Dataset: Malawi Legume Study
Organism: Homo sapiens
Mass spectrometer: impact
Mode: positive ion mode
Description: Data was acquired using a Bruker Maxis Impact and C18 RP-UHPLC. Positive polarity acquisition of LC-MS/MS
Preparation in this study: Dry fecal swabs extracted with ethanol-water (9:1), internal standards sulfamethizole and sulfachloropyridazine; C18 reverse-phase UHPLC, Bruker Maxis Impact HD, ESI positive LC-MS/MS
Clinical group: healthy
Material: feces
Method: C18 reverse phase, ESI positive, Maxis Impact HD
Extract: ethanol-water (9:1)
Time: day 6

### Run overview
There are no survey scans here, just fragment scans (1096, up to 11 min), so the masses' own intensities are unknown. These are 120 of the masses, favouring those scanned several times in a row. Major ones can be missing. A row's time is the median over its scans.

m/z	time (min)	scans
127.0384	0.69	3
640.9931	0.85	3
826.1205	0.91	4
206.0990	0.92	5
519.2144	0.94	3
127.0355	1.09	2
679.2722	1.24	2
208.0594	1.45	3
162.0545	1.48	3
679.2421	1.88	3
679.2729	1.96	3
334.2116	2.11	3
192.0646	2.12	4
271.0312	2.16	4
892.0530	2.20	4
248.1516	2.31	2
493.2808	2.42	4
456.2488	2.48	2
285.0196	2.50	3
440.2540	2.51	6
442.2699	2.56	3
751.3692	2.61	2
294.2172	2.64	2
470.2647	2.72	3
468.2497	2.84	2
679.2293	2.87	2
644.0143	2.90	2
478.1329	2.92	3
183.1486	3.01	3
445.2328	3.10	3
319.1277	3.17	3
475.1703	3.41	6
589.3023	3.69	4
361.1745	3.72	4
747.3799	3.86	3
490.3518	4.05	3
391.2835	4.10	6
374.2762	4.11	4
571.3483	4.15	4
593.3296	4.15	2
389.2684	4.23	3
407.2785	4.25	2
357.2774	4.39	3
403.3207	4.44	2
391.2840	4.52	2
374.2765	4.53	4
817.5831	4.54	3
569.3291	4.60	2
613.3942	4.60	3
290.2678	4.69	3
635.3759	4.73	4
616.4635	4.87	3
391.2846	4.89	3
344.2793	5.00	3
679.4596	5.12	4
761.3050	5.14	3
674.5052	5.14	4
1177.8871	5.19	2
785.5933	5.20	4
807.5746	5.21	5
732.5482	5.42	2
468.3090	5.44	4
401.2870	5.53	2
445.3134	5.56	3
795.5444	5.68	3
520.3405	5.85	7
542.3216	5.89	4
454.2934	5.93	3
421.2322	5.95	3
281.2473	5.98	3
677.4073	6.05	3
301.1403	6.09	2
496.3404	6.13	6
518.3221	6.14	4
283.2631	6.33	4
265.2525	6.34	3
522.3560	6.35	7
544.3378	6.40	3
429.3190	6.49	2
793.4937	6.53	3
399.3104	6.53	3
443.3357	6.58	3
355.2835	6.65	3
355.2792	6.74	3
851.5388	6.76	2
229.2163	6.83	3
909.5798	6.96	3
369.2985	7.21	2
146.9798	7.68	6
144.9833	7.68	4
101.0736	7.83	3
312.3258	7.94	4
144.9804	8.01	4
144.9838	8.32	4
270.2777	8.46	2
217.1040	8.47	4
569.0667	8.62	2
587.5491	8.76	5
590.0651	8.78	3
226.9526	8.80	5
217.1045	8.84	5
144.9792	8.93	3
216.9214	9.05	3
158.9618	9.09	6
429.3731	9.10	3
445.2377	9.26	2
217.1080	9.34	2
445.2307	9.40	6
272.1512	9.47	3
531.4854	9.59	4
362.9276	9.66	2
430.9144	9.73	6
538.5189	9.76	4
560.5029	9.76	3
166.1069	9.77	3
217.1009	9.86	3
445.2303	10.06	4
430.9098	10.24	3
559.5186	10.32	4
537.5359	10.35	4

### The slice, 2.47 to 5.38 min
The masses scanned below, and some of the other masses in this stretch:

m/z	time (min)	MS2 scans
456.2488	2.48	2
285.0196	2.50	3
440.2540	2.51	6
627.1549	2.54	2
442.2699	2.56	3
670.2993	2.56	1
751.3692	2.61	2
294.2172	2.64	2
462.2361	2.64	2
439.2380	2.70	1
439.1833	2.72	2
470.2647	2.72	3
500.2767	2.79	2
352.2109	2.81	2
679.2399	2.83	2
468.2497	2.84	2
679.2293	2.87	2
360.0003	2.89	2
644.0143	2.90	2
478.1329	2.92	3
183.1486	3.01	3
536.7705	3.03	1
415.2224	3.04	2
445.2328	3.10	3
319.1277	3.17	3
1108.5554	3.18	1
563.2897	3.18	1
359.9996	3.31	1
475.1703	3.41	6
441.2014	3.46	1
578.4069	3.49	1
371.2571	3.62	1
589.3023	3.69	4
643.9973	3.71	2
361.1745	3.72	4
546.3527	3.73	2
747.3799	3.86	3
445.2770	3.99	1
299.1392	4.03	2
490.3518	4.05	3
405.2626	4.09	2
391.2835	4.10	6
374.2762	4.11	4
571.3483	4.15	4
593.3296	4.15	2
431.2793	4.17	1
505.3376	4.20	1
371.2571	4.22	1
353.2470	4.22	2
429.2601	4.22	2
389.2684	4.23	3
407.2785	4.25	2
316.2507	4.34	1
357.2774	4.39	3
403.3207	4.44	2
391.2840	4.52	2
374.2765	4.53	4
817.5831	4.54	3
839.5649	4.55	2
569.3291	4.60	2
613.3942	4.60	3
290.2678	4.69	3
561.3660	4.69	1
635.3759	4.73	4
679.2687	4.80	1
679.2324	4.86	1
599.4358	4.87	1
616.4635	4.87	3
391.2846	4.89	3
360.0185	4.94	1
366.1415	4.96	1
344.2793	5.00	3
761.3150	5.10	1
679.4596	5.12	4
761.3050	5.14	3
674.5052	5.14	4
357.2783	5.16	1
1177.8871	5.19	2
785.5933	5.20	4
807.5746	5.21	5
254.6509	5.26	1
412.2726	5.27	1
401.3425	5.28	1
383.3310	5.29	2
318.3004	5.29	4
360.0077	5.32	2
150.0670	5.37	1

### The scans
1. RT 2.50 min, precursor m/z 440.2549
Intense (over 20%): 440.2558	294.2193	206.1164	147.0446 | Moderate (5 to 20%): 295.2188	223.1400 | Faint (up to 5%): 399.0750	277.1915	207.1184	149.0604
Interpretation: C25H34N3O4+; most likely C25H33N3O4 as [M+H]+. No structure assigned. Confidence 0.94.
Annotated peaks:
  440.2558 = C25H34N3O4+ precursor
  295.2188 = C20H27N2+
  277.1915 = C16H25N2O2+
  206.1164 = C12H16NO2+
  149.0604 = C9H9O2+
  147.0446 = C9H7O2+
Candidates for C25H33N3O4 [M+H]+, with the chance of each:
  NCCCCN(CCCNC(=O)CCc1ccc(O)cc1)C(=O)C=Cc1ccc(O)cc1 (in silico), p=0.13
  O=C(C=Cc1ccc(O)cc1)NCCCCNCCCNC(=O)CCc1ccc(O)cc1 (in silico), p=0.09
  something else, p=0.78

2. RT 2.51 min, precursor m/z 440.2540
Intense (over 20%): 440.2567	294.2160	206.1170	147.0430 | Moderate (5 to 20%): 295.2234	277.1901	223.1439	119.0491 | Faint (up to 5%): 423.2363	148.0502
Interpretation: C25H34N3O4+; most likely C25H33N3O4 as [M+H]+. No structure assigned. Confidence 0.95. Likely class: Cinnamic acids and derivatives.
Annotated peaks:
  440.2567 = C25H34N3O4+ precursor
  294.2160 = C16H28N3O2+
  277.1901 = C16H25N2O2+
  223.1439 = C12H19N2O2+
  206.1170 = C12H16NO2+
  148.0502 = C7H6N3O+
  119.0491 = C8H7O+
Candidates for C25H33N3O4 [M+H]+, with the chance of each:
  NCCCCN(CCCNC(=O)CCc1ccc(O)cc1)C(=O)C=Cc1ccc(O)cc1 (in silico), p=0.13
  O=C(C=Cc1ccc(O)cc1)NCCCCNCCCNC(=O)CCc1ccc(O)cc1 (in silico), p=0.09
  something else, p=0.78

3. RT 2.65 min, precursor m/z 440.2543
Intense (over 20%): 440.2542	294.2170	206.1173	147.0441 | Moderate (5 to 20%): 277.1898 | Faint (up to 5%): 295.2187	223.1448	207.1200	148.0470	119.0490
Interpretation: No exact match. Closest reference: Dicoumaroyl Spermidine, O=C(C=Cc1ccc(O)cc1)NCCCCNCCCNC(=O)C=Cc1ccc(O)cc1 ([M+H]+ 438.2387), shifted by +2.0157 (+H2). So [M+H]+ of C25H33N3O4. Probably two more hydrogens (a reduced form); the site is not known. Treat the relationship as a lead only.
Annotated peaks:
  440.2542 = C25H34N3O4+ precursor
  294.2170 = C16H28N3O2+
  277.1898 = C16H25N2O2+
  223.1448 = C12H19N2O2+
  206.1173 = C12H16NO2+
  147.0441 = C9H7O2+
  119.0490 = C8H7O+

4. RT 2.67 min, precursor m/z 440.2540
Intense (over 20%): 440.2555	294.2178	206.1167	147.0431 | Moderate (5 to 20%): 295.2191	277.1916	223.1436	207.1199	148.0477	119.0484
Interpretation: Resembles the [M+H]+ spectrum of Dicoumaroyl Spermidine (O=C(C=Cc1ccc(O)cc1)NCCCCNCCCNC(=O)C=Cc1ccc(O)cc1, m/z 438.2387); the precursor differs by +H2. Likely C25H33N3O4, observed as [M+H]+. Likely change: two more hydrogens (a reduced form). The scaffold is a hypothesis.
Annotated peaks:
  440.2555 = C25H34N3O4+ precursor
  294.2178 = C16H28N3O2+
  277.1916 = C16H25N2O2+
  223.1436 = C12H19N2O2+
  206.1167 = C12H16NO2+
  119.0484 = C8H7O+

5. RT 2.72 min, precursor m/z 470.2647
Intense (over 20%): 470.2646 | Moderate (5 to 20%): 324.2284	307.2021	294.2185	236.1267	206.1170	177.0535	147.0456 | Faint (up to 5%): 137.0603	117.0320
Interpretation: C26H36N3O5+; most likely C26H35N3O5 as [M+H]+. No structure assigned. Confidence 0.95.
Annotated peaks:
  470.2646 = C26H36N3O5+ precursor
  324.2284 = C17H30N3O3+
  307.2021 = C17H27N2O3+
  294.2185 = C16H28N3O2+
  236.1267 = C13H18NO3+
  206.1170 = C12H16NO2+
  137.0603 = C8H9O2+

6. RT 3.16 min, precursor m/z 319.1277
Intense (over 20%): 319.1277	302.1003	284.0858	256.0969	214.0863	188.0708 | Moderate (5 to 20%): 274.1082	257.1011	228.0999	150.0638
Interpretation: Composition C16H19N2O5+; not identified further. Confidence 0.98.
Annotated peaks:
  319.1277 = C16H19N2O5+ precursor
  302.1003 = C16H16NO5+ loss of NH3
  274.1082 = C15H16NO4+ loss of CH3NO
  256.0969 = C15H14NO3+ loss of CH5NO2
  214.0863 = C13H12NO2+
  188.0708 = C11H10NO2+

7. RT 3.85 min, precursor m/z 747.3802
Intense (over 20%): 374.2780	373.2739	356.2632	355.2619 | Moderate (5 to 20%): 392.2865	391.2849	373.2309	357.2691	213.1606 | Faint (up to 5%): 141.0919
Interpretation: C36H59O16+; most likely C36H58O16 as [M+H]+. No structure assigned. Confidence 0.95. Likely class: Steroids and steroid derivatives.
Annotated peaks:
  391.2849 = C24H39O4+
  373.2739 = C24H37O3+
  355.2619 = C24H35O2+
  141.0919 = C8H13O2+
Candidates for C36H58O16 [M+H]+, with the chance of each:
  CC(CCC(=O)O)C1CCC2C3C(O)CC4CC(OC5OC(C(=O)O)C(OC6OC(CO)C(O)C(O)C6O)C(O)C5O)CCC4(C)C3CC(O)C12C (in silico), p=0.09
  CC(CCC(=O)O)C1CCC2C3C(O)CC4CC(OC5OC(C(=O)O)C(O)C(OC6OC(CO)C(O)C(O)C6O)C5O)CCC4(C)C3CC(O)C12C (in silico), p=0.07
  something else, p=0.84

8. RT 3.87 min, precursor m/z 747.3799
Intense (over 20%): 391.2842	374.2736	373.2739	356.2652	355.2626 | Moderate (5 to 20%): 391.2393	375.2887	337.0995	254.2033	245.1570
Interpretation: C36H59O16+; most likely C36H58O16 as [M+H]+. No structure assigned. Confidence 0.93.
Annotated peaks:
  391.2842 = C24H39O4+
  391.2393 = C30H31+
  375.2887 = C24H39O3+
  373.2739 = C24H37O3+
  355.2626 = C24H35O2+
Candidates for C36H58O16 [M+H]+, with the chance of each:
  CC(CCC(=O)O)C1CCC2C3C(O)CC4CC(OC5OC(C(=O)O)C(OC6OC(CO)C(O)C(O)C6O)C(O)C5O)CCC4(C)C3CC(O)C12C (in silico), p=0.09
  CC(CCC(=O)O)C1CCC2C3C(O)CC4CC(OC5OC(C(=O)O)C(O)C(OC6OC(CO)C(O)C(O)C6O)C5O)CCC4(C)C3CC(O)C12C (in silico), p=0.07
  something else, p=0.84

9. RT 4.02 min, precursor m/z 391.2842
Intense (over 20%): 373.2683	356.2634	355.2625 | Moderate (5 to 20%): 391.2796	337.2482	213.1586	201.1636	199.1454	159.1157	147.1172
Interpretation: Composition C24H39O4+; not identified further. Confidence 1.00. Likely class: Steroids and steroid derivatives.
Annotated peaks:
  355.2625 = C24H35O2+ loss of 2 H2O
  201.1636 = C15H21+
  159.1157 = C12H15+
  147.1172 = C11H15+

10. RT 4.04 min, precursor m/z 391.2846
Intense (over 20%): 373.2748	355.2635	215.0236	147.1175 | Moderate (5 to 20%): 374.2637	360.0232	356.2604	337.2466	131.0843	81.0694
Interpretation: Composition C24H39O4+; not identified further. Confidence 1.00.
Annotated peaks:
  373.2748 = C24H37O3+ loss of H2O
  355.2635 = C24H35O2+ loss of 2 H2O
  147.1175 = C11H15+
  81.0694 = C6H9+

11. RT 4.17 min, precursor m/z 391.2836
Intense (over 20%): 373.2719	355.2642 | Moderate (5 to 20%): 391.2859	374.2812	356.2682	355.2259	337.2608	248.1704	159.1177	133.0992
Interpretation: Composition C24H39O4+; not identified further. Confidence 0.99.
Annotated peaks:
  391.2859 = C24H39O4+ precursor
  373.2719 = C24H37O3+ loss of H2O
  355.2642 = C24H35O2+ loss of 2 H2O
  159.1177 = C12H15+

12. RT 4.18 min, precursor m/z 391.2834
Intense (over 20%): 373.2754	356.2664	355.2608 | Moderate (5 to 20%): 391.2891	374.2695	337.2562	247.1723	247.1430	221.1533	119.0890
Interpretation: Composition C24H39O4+; not identified further. Confidence 0.99. Likely class: Steroids and steroid derivatives.
Annotated peaks:
  391.2891 = C24H39O4+ precursor
  373.2754 = C24H37O3+ loss of H2O
  355.2608 = C24H35O2+ loss of 2 H2O
  221.1533 = C14H21O2+

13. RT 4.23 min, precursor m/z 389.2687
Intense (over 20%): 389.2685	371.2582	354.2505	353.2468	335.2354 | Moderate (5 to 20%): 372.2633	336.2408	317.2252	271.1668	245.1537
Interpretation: Composition C24H37O4+; not identified further. Confidence 1.00. Likely class: Steroids and steroid derivatives.
Annotated peaks:
  389.2685 = C24H37O4+ precursor
  371.2582 = C24H35O3+ loss of H2O
  353.2468 = C24H33O2+ loss of 2 H2O
  335.2354 = C24H31O+ loss of 3 H2O
  317.2252 = C24H29+
  245.1537 = C16H21O2+

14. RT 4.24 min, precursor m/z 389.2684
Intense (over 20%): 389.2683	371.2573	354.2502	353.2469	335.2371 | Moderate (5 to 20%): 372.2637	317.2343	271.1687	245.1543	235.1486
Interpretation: Composition C24H37O4+; not identified further. Confidence 1.00. Likely class: Steroids and steroid derivatives.
Annotated peaks:
  389.2683 = C24H37O4+ precursor
  371.2573 = C24H35O3+ loss of H2O
  353.2469 = C24H33O2+ loss of 2 H2O
  335.2371 = C24H31O+ loss of 3 H2O
  271.1687 = C18H23O2+
  245.1543 = C16H21O2+

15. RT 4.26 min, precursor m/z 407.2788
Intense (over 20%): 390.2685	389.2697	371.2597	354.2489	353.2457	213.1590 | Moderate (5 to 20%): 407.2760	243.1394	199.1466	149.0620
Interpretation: Composition C24H39O5+; not identified further. Confidence 1.00.
Annotated peaks:
  407.2760 = C24H39O5+ precursor
  389.2697 = C24H37O4+ loss of H2O
  371.2597 = C24H35O3+ loss of 2 H2O
  353.2457 = C24H33O2+ loss of 3 H2O
Candidates for C24H38O5 [M+H]+, with the chance of each:
  3-alpha-7-beta-12-keto, CC(CCC(=O)O)C1CCC2C3C(O)CC4CC(O)CCC4(C)C3CC(=O)C12C, p=0.07
  3alpha,9alpha-Dihydroxy-11-oxo-5beta-cholan-24-oic Acid, CC(CCC(=O)O)C1CCC2C3CCC4CC(O)CCC4(C)C3(O)C(=O)CC12C, p=0.04
  3alpha,12beta-Dihydroxy-11-oxo-5beta-cholan-24-oic Acid, CC(CCC(=O)O)C1CCC2C3CCC4CC(O)CCC4(C)C3C(=O)C(O)C12C, p=0.03
  7-Ketodeoxycholic acid, CC(CCC(=O)O)C1CCC2C3C(=O)CC4CC(O)CCC4(C)C3CC(O)C12C, p=0.03
  something else, p=0.83

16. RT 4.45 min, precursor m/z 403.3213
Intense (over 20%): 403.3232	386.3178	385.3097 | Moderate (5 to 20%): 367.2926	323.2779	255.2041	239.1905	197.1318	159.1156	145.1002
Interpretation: Composition C26H43O3+; not identified further. Confidence 0.95.
Annotated peaks:
  403.3232 = C26H43O3+ precursor
  385.3097 = C26H41O2+ loss of H2O
  197.1318 = C15H17+
  159.1156 = C12H15+
  145.1002 = C11H13+
Candidates for C26H42O3 [M+H]+, with the chance of each:
  CC(=O)C12CCCCC1CC1C3CC(C)C4(O)CC(O)CCC4(C)C3CCC12C, p=0.15
  something else, p=0.85

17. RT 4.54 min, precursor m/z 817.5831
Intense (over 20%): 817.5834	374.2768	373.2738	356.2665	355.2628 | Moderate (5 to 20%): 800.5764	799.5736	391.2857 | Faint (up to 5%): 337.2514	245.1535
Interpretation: Composition C48H81O10+; not identified further. Confidence 1.00. Likely class: Steroids and steroid derivatives.
Annotated peaks:
  817.5834 = C48H81O10+ precursor
  799.5736 = C48H79O9+ loss of H2O
  391.2857 = C24H39O4+
  373.2738 = C24H37O3+
  355.2628 = C24H35O2+
  337.2514 = C24H33O+
  245.1535 = C16H21O2+

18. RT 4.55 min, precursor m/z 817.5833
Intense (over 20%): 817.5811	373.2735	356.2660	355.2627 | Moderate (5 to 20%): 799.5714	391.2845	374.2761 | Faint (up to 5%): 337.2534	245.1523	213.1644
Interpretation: Composition C48H81O10+; not identified further. Confidence 1.00.
Annotated peaks:
  817.5811 = C48H81O10+ precursor
  799.5714 = C48H79O9+ loss of H2O
  391.2845 = C24H39O4+
  373.2735 = C24H37O3+
  355.2627 = C24H35O2+
  337.2534 = C24H33O+
  245.1523 = C16H21O2+
  213.1644 = C16H21+

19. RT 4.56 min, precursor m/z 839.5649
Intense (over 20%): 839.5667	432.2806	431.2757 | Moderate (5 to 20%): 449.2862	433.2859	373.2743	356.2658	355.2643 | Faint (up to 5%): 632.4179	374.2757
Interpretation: Composition C48H80NaO10+; not identified further. Confidence 1.00.
Annotated peaks:
  839.5667 = C48H80NaO10+ precursor
  355.2643 = C24H35O2+

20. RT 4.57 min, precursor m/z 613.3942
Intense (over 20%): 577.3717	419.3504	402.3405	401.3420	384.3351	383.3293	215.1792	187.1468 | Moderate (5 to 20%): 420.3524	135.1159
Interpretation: C33H57O10+; most likely C33H56O10 as [M+H]+. No structure assigned. Confidence 0.94. Likely class: Steroids and steroid derivatives.
Annotated peaks:
  577.3717 = C33H53O8+ loss of 2 H2O
  419.3504 = C27H47O3+
  401.3420 = C27H45O2+
  383.3293 = C27H43O+
  215.1792 = C16H23+
  187.1468 = C14H19+
  135.1159 = C10H15+
Candidates for C33H56O10 [M+H]+, with the chance of each:
  cholestane-3,7,12,25-tetrol-3-glucuronide, CC(CCCC(C)(C)O)C1CCC2C3C(O)CC4CC(OC5OC(C(=O)O)C(O)C(O)C5O)CCC4(C)C3CC(O)C12C, p=0.30
  something else, p=0.70

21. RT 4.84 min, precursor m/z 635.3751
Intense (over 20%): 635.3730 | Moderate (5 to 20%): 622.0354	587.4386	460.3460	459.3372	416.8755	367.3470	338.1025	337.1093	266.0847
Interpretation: Best ion formula, uncertain: C33H56NaO10+. A better scan would help confirm this.

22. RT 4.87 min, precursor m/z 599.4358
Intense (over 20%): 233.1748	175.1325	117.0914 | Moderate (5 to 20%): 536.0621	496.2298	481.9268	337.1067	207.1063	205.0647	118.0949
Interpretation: [M+H]+ of C30H62O11; best candidate, uncertain: PPG (10), CC(O)COC(C)COC(C)COC(C)COC(C)COC(C)COC(C)COC(C)COC(C)COC(C)CO. Confidence 0.51. Likely class: Organooxygen compounds.
Annotated peaks:
  233.1748 = C12H25O4+
  175.1325 = C9H19O3+
  117.0914 = C6H13O2+
Candidates for C30H62O11 [M+H]+, with the chance of each:
  PPG (10), CC(O)COC(C)COC(C)COC(C)COC(C)COC(C)COC(C)COC(C)COC(C)COC(C)CO, p=0.51
  CC(O)COC(C)COC(C)COC(C)COC(C)COCC(C)OCC(C)OCC(C)OCC(C)OCC(C)O, p=0.19
  something else, p=0.30

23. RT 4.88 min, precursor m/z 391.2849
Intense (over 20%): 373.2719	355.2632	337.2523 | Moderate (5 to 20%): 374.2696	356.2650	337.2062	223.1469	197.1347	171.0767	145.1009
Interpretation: Composition C24H39O4+; not identified further. Confidence 1.00.
Annotated peaks:
  373.2719 = C24H37O3+ loss of H2O
  355.2632 = C24H35O2+ loss of 2 H2O
  337.2523 = C24H33O+ loss of 3 H2O
  145.1009 = C11H13+

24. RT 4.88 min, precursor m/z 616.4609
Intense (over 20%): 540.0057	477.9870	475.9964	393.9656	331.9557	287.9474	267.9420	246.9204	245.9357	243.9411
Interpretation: Best ion formula, uncertain: C30H66NO11+. A better scan would help confirm this. Some main peaks are unassigned, so the spectrum may be mixed.

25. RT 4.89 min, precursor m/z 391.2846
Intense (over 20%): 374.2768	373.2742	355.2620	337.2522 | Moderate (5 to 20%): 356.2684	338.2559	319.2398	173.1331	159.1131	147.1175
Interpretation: [M+H]+ of C24H38O4. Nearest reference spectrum 3a,7k-chenodeoxy-cholic-acid, CC(CCC(=O)O)C1CCC2C3C(=O)CC4CC(O)CCC4(C)C3CCC12C; the fit is partial, so an isomer is as likely. (Lipids and lipid-like molecules > Steroids and steroid derivatives).
Annotated peaks:
  373.2742 = C24H37O3+ loss of H2O
  355.2620 = C24H35O2+ loss of 2 H2O
  337.2522 = C24H33O+ loss of 3 H2O
  319.2398 = C24H31+
  173.1331 = C13H17+

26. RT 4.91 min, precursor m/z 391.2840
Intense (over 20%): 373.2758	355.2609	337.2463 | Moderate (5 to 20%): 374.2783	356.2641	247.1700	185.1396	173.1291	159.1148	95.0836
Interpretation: Composition C24H39O4+; not identified further. A better scan would help confirm this. Confidence 0.98.
Annotated peaks:
  373.2758 = C24H37O3+ loss of H2O
  355.2609 = C24H35O2+ loss of 2 H2O
  247.1700 = C16H23O2+

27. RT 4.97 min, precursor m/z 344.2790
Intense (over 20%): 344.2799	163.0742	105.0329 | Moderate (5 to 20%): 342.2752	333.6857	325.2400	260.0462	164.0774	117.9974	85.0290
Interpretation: Composition C19H38NO4+; not identified further. Confidence 0.97. Likely class: Fatty Acyls. A better scan would help confirm this.
Annotated peaks:
  344.2799 = C19H38NO4+ precursor
  163.0742 = C10H11O2+
  105.0329 = C7H5O+
  85.0290 = C4H5O2+

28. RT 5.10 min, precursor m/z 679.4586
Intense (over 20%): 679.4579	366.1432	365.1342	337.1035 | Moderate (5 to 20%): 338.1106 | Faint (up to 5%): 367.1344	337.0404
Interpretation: Best ion formula, uncertain: C33H68NaO12+. Another ion of the same compound would help confirm this.

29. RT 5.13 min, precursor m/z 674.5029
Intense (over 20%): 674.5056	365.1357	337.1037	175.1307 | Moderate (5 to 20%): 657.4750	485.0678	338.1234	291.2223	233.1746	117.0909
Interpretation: Best ion formula, uncertain: C33H72NO12+. A better scan would help confirm this.

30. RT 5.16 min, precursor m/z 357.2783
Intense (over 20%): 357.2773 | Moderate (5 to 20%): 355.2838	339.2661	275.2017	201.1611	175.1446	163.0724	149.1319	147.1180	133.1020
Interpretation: Composition C24H37O2+; not identified further. Confidence 0.97.
Annotated peaks:
  357.2773 = C24H37O2+ precursor
  339.2661 = C24H35O+ loss of H2O
  275.2017 = C18H27O2+ loss of C6H10
  149.1319 = C11H17+
  147.1180 = C11H15+
  133.1020 = C10H13+

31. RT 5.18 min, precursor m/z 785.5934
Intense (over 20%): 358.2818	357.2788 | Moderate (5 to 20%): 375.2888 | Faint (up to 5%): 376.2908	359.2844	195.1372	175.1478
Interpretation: Composition C48H81O8+; not identified further. Confidence 1.00. Likely class: Steroids and steroid derivatives.
Annotated peaks:
  375.2888 = C24H39O3+
  357.2788 = C24H37O2+
  175.1478 = C13H19+

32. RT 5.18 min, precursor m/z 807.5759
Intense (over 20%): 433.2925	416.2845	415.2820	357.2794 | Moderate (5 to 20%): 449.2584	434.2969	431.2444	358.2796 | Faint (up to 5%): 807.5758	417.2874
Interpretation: Composition C48H80NaO8+; not identified further. Confidence 1.00. Likely class: Steroids and steroid derivatives.
Annotated peaks:
  807.5758 = C48H80NaO8+ precursor
  431.2444 = C25H35O6+

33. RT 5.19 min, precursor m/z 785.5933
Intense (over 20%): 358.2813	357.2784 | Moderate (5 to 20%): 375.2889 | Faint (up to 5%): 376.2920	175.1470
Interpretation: Composition C48H81O8+; not identified further. Confidence 1.00. Likely class: Steroids and steroid derivatives.
Annotated peaks:
  375.2889 = C24H39O3+
  357.2784 = C24H37O2+

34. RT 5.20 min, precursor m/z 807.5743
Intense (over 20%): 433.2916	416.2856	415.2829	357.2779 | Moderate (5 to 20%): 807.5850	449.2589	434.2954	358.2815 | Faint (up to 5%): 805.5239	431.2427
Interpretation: Composition C48H80NaO8+; not identified further. Confidence 1.00.

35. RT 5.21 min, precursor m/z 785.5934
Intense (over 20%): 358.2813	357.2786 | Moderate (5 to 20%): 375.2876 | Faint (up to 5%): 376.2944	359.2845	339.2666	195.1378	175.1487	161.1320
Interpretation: Composition C48H81O8+; not identified further. Confidence 1.00. Likely class: Steroids and steroid derivatives.
Annotated peaks:
  375.2876 = C24H39O3+
  357.2786 = C24H37O2+

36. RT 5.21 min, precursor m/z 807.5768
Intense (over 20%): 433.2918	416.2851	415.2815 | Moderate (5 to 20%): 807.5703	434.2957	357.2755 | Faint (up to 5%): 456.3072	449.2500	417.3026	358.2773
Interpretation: Composition C48H80NaO8+; not identified further. Confidence 0.97. Likely class: Steroids and steroid derivatives.
Annotated peaks:
  807.5703 = C48H80NaO8+ precursor
  357.2755 = C22H38NaO2+

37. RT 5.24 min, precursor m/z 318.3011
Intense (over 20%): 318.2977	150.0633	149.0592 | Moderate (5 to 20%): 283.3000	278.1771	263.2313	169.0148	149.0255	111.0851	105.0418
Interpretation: Best ion formula, uncertain: C18H40NO3+.

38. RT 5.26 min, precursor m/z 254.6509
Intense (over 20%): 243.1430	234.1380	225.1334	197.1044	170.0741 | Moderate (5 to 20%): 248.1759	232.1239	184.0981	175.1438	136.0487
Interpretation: No formula scored well. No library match.

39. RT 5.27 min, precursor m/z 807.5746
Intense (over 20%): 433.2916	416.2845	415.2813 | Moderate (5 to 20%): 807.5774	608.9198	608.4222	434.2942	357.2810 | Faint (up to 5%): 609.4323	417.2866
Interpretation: Composition C48H80NaO8+; not identified further. Confidence 1.00. Likely class: Steroids and steroid derivatives.
Annotated peaks:
  807.5774 = C48H80NaO8+ precursor
  357.2810 = C24H37O2+

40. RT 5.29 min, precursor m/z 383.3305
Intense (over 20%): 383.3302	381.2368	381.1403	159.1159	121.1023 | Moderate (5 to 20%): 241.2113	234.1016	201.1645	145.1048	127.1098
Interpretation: Best ion formula, uncertain: C27H43O+.

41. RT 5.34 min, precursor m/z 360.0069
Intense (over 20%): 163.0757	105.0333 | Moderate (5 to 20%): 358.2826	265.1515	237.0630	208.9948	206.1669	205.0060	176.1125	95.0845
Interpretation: [M+Na]+ of C13H11N3O4S2; probably tenoxicam, CN1C(C(=O)Nc2ccccn2)=C(O)c2sccc2S1(=O)=O or a near isomer. A better scan would help confirm this. Confidence 0.74.
Annotated peaks:
  237.0630 = C12H10N2NaO2+
  163.0757 = C10H11O2+
  105.0333 = C7H5O+
Candidates for C13H11N3O4S2 [M+Na]+, with the chance of each:
  tenoxicam, CN1C(C(=O)Nc2ccccn2)=C(O)c2sccc2S1(=O)=O, p=0.40
  sudoxicam, CN1C(C(=O)Nc2nccs2)=C(O)c2ccccc2S1(=O)=O, p=0.08
  something else, p=0.52

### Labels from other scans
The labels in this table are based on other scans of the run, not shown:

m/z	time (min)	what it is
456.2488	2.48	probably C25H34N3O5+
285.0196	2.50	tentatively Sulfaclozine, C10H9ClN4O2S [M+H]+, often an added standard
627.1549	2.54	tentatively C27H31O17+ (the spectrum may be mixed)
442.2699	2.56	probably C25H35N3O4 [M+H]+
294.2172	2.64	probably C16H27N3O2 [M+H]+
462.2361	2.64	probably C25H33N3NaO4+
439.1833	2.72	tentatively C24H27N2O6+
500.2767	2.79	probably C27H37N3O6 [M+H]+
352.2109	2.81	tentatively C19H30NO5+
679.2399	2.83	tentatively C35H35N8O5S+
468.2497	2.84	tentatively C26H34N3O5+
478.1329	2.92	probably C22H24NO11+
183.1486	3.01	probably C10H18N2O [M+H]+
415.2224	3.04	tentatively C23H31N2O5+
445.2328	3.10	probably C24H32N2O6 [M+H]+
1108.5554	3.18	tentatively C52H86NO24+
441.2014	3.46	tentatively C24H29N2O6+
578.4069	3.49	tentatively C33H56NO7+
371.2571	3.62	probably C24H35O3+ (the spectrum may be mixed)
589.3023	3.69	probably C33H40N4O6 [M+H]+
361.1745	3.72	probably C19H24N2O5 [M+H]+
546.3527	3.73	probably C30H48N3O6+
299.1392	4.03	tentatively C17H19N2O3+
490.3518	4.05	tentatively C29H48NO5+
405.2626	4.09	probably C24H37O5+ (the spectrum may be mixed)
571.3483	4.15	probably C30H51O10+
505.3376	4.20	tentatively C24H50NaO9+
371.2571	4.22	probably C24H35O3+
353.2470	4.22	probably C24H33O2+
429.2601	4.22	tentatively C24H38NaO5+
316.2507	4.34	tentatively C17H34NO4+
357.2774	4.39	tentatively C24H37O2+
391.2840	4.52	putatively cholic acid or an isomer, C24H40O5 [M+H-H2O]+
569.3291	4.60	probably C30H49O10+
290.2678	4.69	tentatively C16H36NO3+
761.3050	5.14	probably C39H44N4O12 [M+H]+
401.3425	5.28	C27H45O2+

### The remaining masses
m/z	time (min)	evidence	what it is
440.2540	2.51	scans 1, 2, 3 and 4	probably C25H33N3O4 [M+H]+
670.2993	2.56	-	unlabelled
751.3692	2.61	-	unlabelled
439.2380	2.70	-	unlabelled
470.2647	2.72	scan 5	probably C26H35N3O5 [M+H]+
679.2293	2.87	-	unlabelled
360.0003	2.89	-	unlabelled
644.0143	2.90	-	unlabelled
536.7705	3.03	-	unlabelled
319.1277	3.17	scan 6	C16H19N2O5+
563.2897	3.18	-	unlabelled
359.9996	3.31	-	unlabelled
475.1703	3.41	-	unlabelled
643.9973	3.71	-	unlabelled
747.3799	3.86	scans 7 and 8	probably C36H58O16 [M+H]+
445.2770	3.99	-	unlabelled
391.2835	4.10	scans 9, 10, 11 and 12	C24H39O4+
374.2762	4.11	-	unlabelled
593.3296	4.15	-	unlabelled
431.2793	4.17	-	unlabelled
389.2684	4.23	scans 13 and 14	C24H37O4+
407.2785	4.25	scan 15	C24H39O5+
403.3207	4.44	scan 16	C26H43O3+
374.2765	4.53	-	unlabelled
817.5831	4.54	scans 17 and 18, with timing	probably [2M+H]+ of the molecule that gives 391.2840 (putatively cholic acid or an isomer)
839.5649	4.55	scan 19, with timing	probably [2M+Na]+ of the molecule that gives 391.2840 (putatively cholic acid or an isomer)
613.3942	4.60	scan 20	probably C33H56O10 [M+H]+
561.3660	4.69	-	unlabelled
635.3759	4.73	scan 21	tentatively C33H56NaO10+
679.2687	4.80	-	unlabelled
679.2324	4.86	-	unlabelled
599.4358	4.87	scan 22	tentatively PPG (10), C30H62O11 [M+H]+, usually a lab contaminant
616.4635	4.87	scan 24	tentatively C30H66NO11+ (the spectrum may be mixed)
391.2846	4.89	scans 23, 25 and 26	tentatively 3a,7k-chenodeoxy-cholic-acid or an isomer, C24H38O4 [M+H]+
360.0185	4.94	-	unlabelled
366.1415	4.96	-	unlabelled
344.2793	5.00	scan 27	probably C19H38NO4+
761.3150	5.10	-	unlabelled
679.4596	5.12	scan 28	tentatively C33H68NaO12+
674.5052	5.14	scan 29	tentatively C33H72NO12+
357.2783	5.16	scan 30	C24H37O2+
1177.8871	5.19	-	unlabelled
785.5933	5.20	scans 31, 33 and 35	C48H81O8+
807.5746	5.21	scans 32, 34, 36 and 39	C48H80NaO8+
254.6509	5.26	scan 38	unlabelled
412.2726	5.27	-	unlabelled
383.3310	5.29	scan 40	tentatively C27H43O+
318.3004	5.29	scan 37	tentatively C18H40NO3+
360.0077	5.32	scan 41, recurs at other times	likely tenoxicam or an isomer, C13H11N3O4S2 [M+Na]+ (perhaps background, or a peak's tail)
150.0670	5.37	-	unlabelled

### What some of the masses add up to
- At 4.52 min, 3 masses probably come from one molecule, putatively cholic acid or an isomer (C24H40O5): 391.2840 [M+H-H2O]+, 817.5831 [2M+H]+ and 839.5649 [2M+Na]+.